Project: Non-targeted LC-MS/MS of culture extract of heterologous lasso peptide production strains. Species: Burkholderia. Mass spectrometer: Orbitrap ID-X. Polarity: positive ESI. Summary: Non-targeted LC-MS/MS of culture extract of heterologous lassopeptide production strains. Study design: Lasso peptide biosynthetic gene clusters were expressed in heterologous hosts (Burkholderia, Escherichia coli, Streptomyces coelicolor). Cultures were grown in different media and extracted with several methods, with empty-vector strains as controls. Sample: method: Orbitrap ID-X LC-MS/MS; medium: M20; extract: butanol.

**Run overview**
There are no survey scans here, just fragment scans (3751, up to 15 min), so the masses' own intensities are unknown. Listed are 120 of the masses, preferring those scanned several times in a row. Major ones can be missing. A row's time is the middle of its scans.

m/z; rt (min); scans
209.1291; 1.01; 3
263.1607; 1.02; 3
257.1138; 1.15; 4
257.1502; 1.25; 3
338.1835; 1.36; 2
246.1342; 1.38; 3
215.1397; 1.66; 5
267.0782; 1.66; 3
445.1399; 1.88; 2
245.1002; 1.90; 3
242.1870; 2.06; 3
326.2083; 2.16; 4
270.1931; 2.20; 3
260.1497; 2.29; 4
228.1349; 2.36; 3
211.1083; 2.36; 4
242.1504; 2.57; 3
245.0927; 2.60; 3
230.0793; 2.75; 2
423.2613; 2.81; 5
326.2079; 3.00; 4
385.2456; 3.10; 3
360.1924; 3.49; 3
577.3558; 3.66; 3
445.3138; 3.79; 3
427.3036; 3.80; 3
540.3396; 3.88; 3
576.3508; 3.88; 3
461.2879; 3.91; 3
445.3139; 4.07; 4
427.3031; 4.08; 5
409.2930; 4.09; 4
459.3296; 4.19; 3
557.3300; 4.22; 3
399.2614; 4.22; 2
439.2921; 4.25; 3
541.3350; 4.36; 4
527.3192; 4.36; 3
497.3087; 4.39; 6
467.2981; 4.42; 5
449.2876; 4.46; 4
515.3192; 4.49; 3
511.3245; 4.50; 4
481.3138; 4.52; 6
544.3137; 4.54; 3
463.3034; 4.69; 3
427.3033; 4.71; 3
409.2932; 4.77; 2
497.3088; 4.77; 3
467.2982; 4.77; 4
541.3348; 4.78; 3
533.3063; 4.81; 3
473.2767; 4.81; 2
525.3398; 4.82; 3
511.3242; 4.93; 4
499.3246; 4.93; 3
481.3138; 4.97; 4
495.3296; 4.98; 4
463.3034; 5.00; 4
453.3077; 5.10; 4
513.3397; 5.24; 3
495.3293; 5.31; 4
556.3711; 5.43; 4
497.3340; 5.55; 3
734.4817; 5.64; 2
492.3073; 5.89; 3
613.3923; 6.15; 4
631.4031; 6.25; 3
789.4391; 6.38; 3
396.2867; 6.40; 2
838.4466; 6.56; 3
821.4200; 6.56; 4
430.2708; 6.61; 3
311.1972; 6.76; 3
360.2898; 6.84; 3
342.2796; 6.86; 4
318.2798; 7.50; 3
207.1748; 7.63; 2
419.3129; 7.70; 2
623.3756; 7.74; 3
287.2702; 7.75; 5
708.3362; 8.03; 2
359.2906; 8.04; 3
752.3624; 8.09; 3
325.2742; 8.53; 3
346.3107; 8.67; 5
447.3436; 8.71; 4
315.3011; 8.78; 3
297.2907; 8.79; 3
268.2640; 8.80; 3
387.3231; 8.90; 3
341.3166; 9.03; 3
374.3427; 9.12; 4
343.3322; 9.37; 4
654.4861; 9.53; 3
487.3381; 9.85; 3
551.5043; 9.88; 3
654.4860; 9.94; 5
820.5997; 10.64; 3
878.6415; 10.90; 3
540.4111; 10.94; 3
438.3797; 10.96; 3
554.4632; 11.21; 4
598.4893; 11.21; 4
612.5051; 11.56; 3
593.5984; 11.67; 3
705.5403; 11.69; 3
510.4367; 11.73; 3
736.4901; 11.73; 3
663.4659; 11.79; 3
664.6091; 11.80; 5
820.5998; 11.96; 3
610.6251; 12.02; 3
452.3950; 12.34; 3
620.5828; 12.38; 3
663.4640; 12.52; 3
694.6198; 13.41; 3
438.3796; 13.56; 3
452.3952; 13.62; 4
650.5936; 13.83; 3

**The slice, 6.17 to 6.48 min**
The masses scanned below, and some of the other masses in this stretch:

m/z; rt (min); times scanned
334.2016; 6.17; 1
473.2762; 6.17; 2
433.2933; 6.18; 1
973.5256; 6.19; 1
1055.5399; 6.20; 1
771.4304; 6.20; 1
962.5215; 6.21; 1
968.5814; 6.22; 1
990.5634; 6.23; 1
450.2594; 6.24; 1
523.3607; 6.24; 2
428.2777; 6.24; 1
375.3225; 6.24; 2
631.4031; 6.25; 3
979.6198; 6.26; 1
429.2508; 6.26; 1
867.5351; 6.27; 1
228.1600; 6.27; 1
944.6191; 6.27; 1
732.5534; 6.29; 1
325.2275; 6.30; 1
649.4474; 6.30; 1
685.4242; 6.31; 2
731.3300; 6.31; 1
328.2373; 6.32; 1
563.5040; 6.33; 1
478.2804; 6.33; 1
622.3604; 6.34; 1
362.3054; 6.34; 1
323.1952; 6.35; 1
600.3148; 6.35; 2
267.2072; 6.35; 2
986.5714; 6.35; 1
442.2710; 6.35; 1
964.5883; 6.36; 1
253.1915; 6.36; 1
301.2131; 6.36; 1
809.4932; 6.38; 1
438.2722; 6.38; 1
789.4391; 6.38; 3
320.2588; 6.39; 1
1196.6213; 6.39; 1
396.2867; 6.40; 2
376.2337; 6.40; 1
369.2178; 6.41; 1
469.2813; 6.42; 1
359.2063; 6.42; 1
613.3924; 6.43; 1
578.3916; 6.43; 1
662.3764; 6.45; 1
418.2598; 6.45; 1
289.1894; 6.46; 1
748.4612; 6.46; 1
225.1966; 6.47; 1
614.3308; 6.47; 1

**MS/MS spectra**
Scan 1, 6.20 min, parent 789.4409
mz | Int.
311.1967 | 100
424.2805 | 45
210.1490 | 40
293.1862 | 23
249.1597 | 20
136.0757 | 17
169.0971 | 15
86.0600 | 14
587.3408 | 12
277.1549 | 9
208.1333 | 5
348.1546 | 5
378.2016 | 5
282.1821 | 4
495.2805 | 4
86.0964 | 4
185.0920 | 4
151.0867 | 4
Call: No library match. Formula: undetermined. Fragments with one fitting formula: 169.0971 C8H13N2O2+, 136.0757 C8H10NO+, 86.0600 C4H8NO+. Possible markers: 136.0757 (tyrosine immonium).

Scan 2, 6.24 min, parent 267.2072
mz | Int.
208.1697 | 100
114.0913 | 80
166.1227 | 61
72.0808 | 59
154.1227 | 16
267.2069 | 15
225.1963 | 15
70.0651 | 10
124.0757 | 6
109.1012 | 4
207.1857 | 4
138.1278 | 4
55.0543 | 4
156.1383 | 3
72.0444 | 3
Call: Ion C15H27N2O2+, likely [M+H]+ of C15H26N2O2; structure open. (p = 0.86).
Peaks:
  70.0651 = C4H8N+
  72.0808 = C4H10N+
  109.1012 = C8H13+
  114.0913 = C6H12NO+
  124.0757 = C7H10NO+
  154.1227 = C9H16NO+
  166.1227 = C10H16NO+
  208.1697 = C13H22NO+ (loss of C2H5NO)
  225.1963 = C13H25N2O+ (loss of C2H2O)
  267.2069 = precursor

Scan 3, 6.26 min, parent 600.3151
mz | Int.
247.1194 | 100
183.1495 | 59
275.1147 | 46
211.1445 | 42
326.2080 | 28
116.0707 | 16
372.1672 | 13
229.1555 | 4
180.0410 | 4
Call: Best ion formula, uncertain: C29H42N7O7+. (p = 0.62).
Peaks:
  116.0707 = C5H10NO2+
  183.1495 = C10H19N2O+
  211.1445 = C11H19N2O2+
  247.1194 = C12H15N4O2+
  275.1147 = C13H15N4O3+
  372.1672 = C18H22N5O4+

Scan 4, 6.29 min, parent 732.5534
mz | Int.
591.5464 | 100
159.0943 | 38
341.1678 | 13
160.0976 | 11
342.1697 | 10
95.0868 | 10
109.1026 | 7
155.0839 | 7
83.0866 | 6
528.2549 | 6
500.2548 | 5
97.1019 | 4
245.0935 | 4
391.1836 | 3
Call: Tentatively the lipid PA 37:2 (C40H75O8P, [M+NH4]+). (p = 0.70).
Peaks:
  155.0839 = C5H16O3P+
  591.5464 = C35H76O4P+

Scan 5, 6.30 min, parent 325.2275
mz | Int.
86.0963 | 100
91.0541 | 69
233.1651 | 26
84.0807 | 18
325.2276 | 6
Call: C21H29N2O, seen as [M]+. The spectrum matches Denatonium, C(C)[N+](CC)(CC(=O)Nc1c(C)cccc1C)Cc1ccccc1 (MSI level 2). Belongs to Organic acids and derivatives / Carboxylic acids and derivatives.
Peaks:
  84.0807 = C5H10N+
  86.0963 = C5H12N+
  91.0541 = C7H7+ benzyl/tropylium
  233.1651 = C14H21N2O+ (loss of C7H8)
  325.2276 = precursor

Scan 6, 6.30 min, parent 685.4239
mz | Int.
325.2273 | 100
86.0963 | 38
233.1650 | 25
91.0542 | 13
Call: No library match. Formula: undetermined. Fragments with one fitting formula: 91.0542 C7H7+, 86.0963 C5H12N+. Possible markers: 86.0963 (leucine or isoleucine immonium).

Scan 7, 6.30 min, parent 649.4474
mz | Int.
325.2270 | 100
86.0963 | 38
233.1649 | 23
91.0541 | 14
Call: The ion at 325.2270 would be the monomer if this is a proton-bound dimer. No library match. Formula: undetermined. Fragments with one fitting formula: 91.0541 C7H7+, 86.0963 C5H12N+. Possible markers: 86.0963 (leucine or isoleucine immonium).

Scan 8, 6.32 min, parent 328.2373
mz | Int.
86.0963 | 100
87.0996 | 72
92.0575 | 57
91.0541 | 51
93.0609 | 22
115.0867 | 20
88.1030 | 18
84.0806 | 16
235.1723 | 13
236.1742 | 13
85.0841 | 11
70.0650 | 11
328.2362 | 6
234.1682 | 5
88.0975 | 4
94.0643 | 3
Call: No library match. Formula: undetermined. Fragments with one fitting formula: 115.0867 C5H11N2O+, 91.0541 C7H7+, 86.0963 C5H12N+, 84.0806 C5H10N+, 70.0650 C4H8N+. Possible markers: 91.0541 (benzyl or tropylium), 86.0963 (leucine or isoleucine immonium), 84.0806 (lysine or pipecolate immonium).

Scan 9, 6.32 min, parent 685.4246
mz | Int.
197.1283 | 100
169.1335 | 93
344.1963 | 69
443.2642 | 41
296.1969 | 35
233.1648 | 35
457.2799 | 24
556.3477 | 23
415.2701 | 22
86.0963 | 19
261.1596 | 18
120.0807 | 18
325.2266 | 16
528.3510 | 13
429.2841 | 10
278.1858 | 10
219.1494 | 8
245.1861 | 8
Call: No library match. Formula: undetermined. Fragments with one fitting formula: 120.0807 C8H10N+, 86.0963 C5H12N+. Possible markers: 120.0807 (phenylalanine immonium), 86.0963 (leucine or isoleucine immonium).

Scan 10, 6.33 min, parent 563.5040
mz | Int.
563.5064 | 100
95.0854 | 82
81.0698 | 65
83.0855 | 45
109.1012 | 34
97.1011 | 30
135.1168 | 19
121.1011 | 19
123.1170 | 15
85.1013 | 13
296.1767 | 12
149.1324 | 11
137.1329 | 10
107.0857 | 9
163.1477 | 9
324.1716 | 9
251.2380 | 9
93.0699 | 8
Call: Ion C36H67O4+, likely [M+H-H2O]+ of C36H68O5; structure open. (p = 0.91). Likely class: Glycerolipids.
Peaks:
  81.0698 = C6H9+
  83.0855 = C6H11+
  85.1013 = C6H13+
  93.0699 = C7H9+
  95.0854 = C7H11+
  97.1011 = C7H13+
  107.0857 = C8H11+
  109.1012 = C8H13+
  121.1011 = C9H13+
  123.1170 = C9H15+
  135.1168 = C10H15+
  137.1329 = C10H17+
  149.1324 = C11H17+
  163.1477 = C12H19+
  251.2380 = C17H31O+
  563.5064 = precursor

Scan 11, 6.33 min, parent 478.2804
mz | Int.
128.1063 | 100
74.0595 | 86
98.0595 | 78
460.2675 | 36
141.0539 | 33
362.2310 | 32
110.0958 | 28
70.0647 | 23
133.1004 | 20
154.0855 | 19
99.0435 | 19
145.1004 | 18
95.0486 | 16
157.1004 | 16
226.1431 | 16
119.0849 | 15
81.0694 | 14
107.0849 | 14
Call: Ion formula C26H40NO7+; adduct and structure open. (p = 1.00).
Peaks:
  70.0647 = C4H8N+
  74.0595 = C3H8NO+
  81.0694 = C6H9+
  95.0486 = C6H7O+
  98.0595 = C5H8NO+
  99.0435 = C5H7O2+
  107.0849 = C8H11+
  110.0958 = C7H12N+
  119.0849 = C9H11+
  128.1063 = C7H14NO+
  133.1004 = C10H13+
  141.0539 = C7H9O3+
  145.1004 = C11H13+
  154.0855 = C8H12NO2+
  157.1004 = C12H13+
  226.1431 = C12H20NO3+
  362.2310 = C21H32NO4+
  460.2675 = C26H38NO6+ (loss of H2O)

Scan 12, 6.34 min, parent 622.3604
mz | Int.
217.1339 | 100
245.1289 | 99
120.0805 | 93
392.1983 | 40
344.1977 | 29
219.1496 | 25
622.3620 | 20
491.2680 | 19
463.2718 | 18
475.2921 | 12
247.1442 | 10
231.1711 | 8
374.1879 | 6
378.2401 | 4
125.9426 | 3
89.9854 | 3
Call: Ion C34H48N5O6+, likely [M+H]+ of C34H47N5O6; structure open. (p = 1.00).
Peaks:
  120.0805 = C8H10N+
  217.1339 = C13H17N2O+
  219.1496 = C13H19N2O+
  231.1711 = C11H23N2O3+
  245.1289 = C14H17N2O2+
  247.1442 = C14H19N2O2+
  344.1977 = C19H26N3O3+
  475.2921 = C25H39N4O5+
  622.3620 = precursor

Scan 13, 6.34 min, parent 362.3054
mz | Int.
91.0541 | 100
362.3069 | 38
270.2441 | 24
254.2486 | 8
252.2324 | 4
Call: Likely C[N+](C)(CCCCCCCCCCCCCC(=O)O)Cc1ccccc1 or a close isomer (C23H40NO2, [M]+). (p = 0.80).
Peaks:
  91.0541 = C7H7+
  254.2486 = C16H32NO+
  270.2441 = C16H32NO2+ (loss of C7H8)
  362.3069 = precursor

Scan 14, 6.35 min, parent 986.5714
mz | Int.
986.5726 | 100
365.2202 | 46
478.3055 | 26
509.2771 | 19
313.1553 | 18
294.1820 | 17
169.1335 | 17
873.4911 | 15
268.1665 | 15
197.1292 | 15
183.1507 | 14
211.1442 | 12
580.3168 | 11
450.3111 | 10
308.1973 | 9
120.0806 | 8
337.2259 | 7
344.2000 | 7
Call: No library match. Formula: undetermined. Fragments with one fitting formula: 169.1335 C9H17N2O+, 120.0806 C8H10N+. Possible markers: 120.0806 (phenylalanine immonium).

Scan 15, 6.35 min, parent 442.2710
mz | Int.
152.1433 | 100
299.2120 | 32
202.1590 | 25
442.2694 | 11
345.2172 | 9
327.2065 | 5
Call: Ion C25H36N3O4+, likely [M+H]+ of C25H35N3O4; structure open. (p = 0.82). Likely class: Carboxylic acids and derivatives.
Peaks:
  152.1433 = C10H18N+
  202.1590 = C14H20N+
  299.2120 = C19H27N2O+
  327.2065 = C20H27N2O2+
  345.2172 = C20H29N2O3+ (loss of C5H7NO)
  442.2694 = precursor

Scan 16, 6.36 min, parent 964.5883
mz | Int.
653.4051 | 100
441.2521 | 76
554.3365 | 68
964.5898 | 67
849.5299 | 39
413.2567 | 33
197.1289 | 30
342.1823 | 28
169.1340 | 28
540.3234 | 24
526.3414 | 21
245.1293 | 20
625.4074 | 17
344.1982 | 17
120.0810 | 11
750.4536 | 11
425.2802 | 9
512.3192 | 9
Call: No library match. Formula: undetermined. Fragments with one fitting formula: 169.1340 C9H17N2O+, 120.0810 C8H10N+.

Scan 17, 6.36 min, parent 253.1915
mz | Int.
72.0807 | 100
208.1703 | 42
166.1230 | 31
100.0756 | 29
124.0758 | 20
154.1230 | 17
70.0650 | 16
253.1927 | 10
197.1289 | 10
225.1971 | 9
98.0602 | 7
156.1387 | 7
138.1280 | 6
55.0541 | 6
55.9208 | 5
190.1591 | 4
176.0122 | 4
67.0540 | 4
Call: Ion formula C14H25N2O2+; adduct and structure open. (p = 0.98).
Peaks:
  55.0541 = C4H7+
  70.0650 = C4H8N+
  72.0807 = C4H10N+
  98.0602 = C5H8NO+
  100.0756 = C5H10NO+
  124.0758 = C7H10NO+
  138.1280 = C9H16N+
  154.1230 = C9H16NO+ (loss of C5H9NO)
  156.1387 = C9H18NO+ (loss of C5H7NO)
  166.1230 = C10H16NO+ (loss of C4H9NO)
  190.1591 = C13H20N+ (loss of CH5NO2)
  197.1289 = C10H17N2O2+ (loss of C4H8)
  208.1703 = C13H22NO+ (loss of CH3NO)
  225.1971 = C13H25N2O+ (loss of CO)
  253.1927 = precursor

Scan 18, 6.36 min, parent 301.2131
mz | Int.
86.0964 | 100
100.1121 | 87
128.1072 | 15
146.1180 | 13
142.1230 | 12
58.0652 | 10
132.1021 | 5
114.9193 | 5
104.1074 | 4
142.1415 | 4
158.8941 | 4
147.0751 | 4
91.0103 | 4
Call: Ion C15H29N2O4+, likely [M+H]+ of C15H28N2O4; structure open. (p = 0.94). Likely class: Carboxylic acids and derivatives.
Peaks:
  58.0652 = C3H8N+
  86.0964 = C5H12N+
  100.1121 = C6H14N+
  104.1074 = C5H14NO+
  128.1072 = C7H14NO+
  132.1021 = C6H14NO2+
  142.1230 = C8H16NO+
  146.1180 = C7H16NO2+

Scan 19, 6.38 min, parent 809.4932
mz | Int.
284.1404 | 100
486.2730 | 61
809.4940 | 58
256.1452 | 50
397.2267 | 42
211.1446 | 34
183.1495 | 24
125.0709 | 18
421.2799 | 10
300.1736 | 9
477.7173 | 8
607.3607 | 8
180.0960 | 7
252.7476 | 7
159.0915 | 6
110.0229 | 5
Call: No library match. Formula: undetermined. Fragments with one fitting formula: 159.0915 C10H11N2+, 125.0709 C6H9N2O+.

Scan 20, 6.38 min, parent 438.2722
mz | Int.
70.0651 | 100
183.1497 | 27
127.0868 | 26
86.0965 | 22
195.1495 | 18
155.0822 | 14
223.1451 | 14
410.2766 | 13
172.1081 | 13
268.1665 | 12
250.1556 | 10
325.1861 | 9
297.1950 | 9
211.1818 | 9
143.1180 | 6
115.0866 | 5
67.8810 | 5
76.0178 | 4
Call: Best ion formula, uncertain: C21H36N5O5+. (p = 0.50).
Peaks:
  70.0651 = C4H8N+
  86.0965 = C5H12N+
  115.0866 = C5H11N2O+
  127.0868 = C6H11N2O+
  143.1180 = C7H15N2O+
  155.0822 = C7H11N2O2+
  172.1081 = C7H14N3O2+
  183.1497 = C10H19N2O+
  195.1495 = C11H19N2O+
  223.1451 = C12H19N2O2+
  250.1556 = C13H20N3O2+
  268.1665 = C13H22N3O3+
  297.1950 = C19H25N2O+
  325.1861 = C15H25N4O4+
  410.2766 = C20H36N5O4+ (loss of CO)

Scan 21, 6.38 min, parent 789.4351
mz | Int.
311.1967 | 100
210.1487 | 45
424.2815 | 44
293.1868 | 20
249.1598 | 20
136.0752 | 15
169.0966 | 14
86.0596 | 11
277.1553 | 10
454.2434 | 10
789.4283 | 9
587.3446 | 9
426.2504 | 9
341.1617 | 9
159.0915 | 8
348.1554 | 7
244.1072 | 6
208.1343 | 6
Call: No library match. Formula: undetermined. Fragments with one fitting formula: 159.0915 C10H11N2+, 86.0596 C4H8NO+.

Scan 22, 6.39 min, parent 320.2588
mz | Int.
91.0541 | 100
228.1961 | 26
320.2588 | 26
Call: Ion C20H34NO2+, likely [M]+ of C20H34NO2; structure open. (p = 0.94). Likely class: Benzene and substituted derivatives.
Candidates for C20H34NO2 [M]+, with the chance of each:
  C[N+](C)(CCCCCCCCCCC(=O)O)Cc1ccccc1 (in silico) 0.17
  not listed 0.83
Peaks:
  91.0541 = C7H7+
  228.1961 = C13H26NO2+ (loss of C7H8)
  320.2588 = precursor

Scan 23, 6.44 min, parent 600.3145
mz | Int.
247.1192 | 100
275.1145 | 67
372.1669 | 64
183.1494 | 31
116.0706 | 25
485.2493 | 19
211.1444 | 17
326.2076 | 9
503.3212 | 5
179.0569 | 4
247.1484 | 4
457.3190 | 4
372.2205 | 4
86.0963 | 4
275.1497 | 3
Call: Best ion formula, uncertain: C29H42N7O7+. (p = 0.62).
Peaks:
  116.0706 = C5H10NO2+
  179.0569 = C7H7N4O2+
  183.1494 = C10H19N2O+
  211.1444 = C11H19N2O2+
  247.1192 = C12H15N4O2+
  247.1484 = C19H19+
  275.1145 = C13H15N4O3+
  372.1669 = C18H22N5O4+
  457.3190 = C26H41N4O3+
  485.2493 = C24H33N6O5+

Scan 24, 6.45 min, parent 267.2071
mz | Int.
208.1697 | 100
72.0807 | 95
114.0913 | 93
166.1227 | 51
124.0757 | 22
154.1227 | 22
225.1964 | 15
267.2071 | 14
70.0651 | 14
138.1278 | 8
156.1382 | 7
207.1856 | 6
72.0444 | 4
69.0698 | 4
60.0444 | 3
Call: Ion C15H27N2O2+, likely [M+H]+ of C15H26N2O2; structure open. (p = 0.86).
Peaks:
  70.0651 = C4H8N+
  72.0807 = C4H10N+
  114.0913 = C6H12NO+
  124.0757 = C7H10NO+
  138.1278 = C9H16N+
  154.1227 = C9H16NO+
  156.1382 = C9H18NO+
  166.1227 = C10H16NO+
  207.1856 = C13H23N2+ (loss of C2H4O2)
  208.1697 = C13H22NO+ (loss of C2H5NO)
  225.1964 = C13H25N2O+ (loss of C2H2O)
  267.2071 = precursor

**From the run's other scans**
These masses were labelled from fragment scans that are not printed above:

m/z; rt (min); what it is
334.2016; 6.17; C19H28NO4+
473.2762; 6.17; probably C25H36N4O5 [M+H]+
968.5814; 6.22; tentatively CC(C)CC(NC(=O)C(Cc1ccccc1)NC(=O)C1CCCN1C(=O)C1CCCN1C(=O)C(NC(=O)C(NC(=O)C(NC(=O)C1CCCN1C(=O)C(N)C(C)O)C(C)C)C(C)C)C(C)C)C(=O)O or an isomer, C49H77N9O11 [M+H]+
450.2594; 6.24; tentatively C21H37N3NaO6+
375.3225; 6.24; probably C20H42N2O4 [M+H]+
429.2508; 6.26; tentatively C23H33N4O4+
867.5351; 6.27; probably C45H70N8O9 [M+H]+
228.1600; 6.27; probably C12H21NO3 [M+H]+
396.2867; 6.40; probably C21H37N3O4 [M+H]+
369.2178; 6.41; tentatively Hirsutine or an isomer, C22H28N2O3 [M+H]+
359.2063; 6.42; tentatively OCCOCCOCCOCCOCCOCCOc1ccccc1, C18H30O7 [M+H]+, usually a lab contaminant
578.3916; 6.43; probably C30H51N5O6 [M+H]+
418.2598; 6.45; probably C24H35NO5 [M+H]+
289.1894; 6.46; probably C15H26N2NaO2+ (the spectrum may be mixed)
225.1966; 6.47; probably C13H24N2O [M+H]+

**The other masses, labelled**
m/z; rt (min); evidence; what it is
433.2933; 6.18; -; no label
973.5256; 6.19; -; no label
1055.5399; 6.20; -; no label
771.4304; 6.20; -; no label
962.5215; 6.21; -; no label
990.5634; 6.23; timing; probably [M+Na]+ of the molecule that gives 968.5814 (C49H77N9O11)
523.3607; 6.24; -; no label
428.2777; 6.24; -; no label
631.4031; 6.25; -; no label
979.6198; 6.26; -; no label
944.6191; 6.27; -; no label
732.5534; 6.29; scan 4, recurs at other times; tentatively PA 37:2, C40H75O8P [M+NH4]+ (perhaps background, or a peak's tail)
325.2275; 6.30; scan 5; putatively Denatonium, C21H29N2O [M]+, usually a lab contaminant
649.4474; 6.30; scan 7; no label
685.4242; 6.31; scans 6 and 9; no label
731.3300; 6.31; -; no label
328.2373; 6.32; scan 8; no label
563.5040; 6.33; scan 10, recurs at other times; probably C36H68O5 [M+H-H2O]+ (perhaps background, or a peak's tail)
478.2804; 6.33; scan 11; C26H40NO7+
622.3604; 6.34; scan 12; probably C34H47N5O6 [M+H]+
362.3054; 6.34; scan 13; likely C[N+](C)(CCCCCCCCCCCCCC(=O)O)Cc1ccccc1 or an isomer, C23H40NO2 [M]+
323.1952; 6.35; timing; probably [M+Na]+ of the molecule that gives 301.2131 (C15H28N2O4)
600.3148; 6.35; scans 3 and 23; tentatively C29H42N7O7+
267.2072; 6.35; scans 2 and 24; probably C15H26N2O2 [M+H]+
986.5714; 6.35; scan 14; no label
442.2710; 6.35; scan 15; probably C25H35N3O4 [M+H]+
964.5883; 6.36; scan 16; no label
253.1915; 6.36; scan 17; C14H25N2O2+
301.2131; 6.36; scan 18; probably C15H28N2O4 [M+H]+
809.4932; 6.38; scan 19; no label
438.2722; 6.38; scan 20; tentatively C21H36N5O5+
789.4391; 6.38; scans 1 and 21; no label
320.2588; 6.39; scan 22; probably C20H34NO2 [M]+
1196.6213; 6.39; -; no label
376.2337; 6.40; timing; probably [M+NH4]+ of the molecule that gives 359.2063 (tentatively OCCOCCOCCOCCOCCOCCOc1ccccc1), usually a lab contaminant
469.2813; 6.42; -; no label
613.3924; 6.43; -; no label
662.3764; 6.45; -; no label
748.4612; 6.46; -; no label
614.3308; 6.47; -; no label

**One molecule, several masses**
- At 6.22 min, 2 masses probably come from one molecule, tentatively CC(C)CC(NC(=O)C(Cc1ccccc1)NC(=O)C1CCCN1C(=O)C1CCCN1C(=O)C(NC(=O)C(NC(=O)C(NC(=O)C1CCCN1C(=O)C(N)C(C)O)C(C)C)C(C)C)C(C)C)C(=O)O or an isomer (C49H77N9O11): 968.5814 [M+H]+ and 990.5634 [M+Na]+.
- At 6.36 min, 2 masses probably come from one molecule, C15H28N2O4: 301.2131 [M+H]+ and 323.1952 [M+Na]+.
- At 6.42 min, 2 masses probably come from one molecule, tentatively OCCOCCOCCOCCOCCOCCOc1ccccc1 (C18H30O7), usually a lab contaminant: 359.2063 [M+H]+ and 376.2337 [M+NH4]+.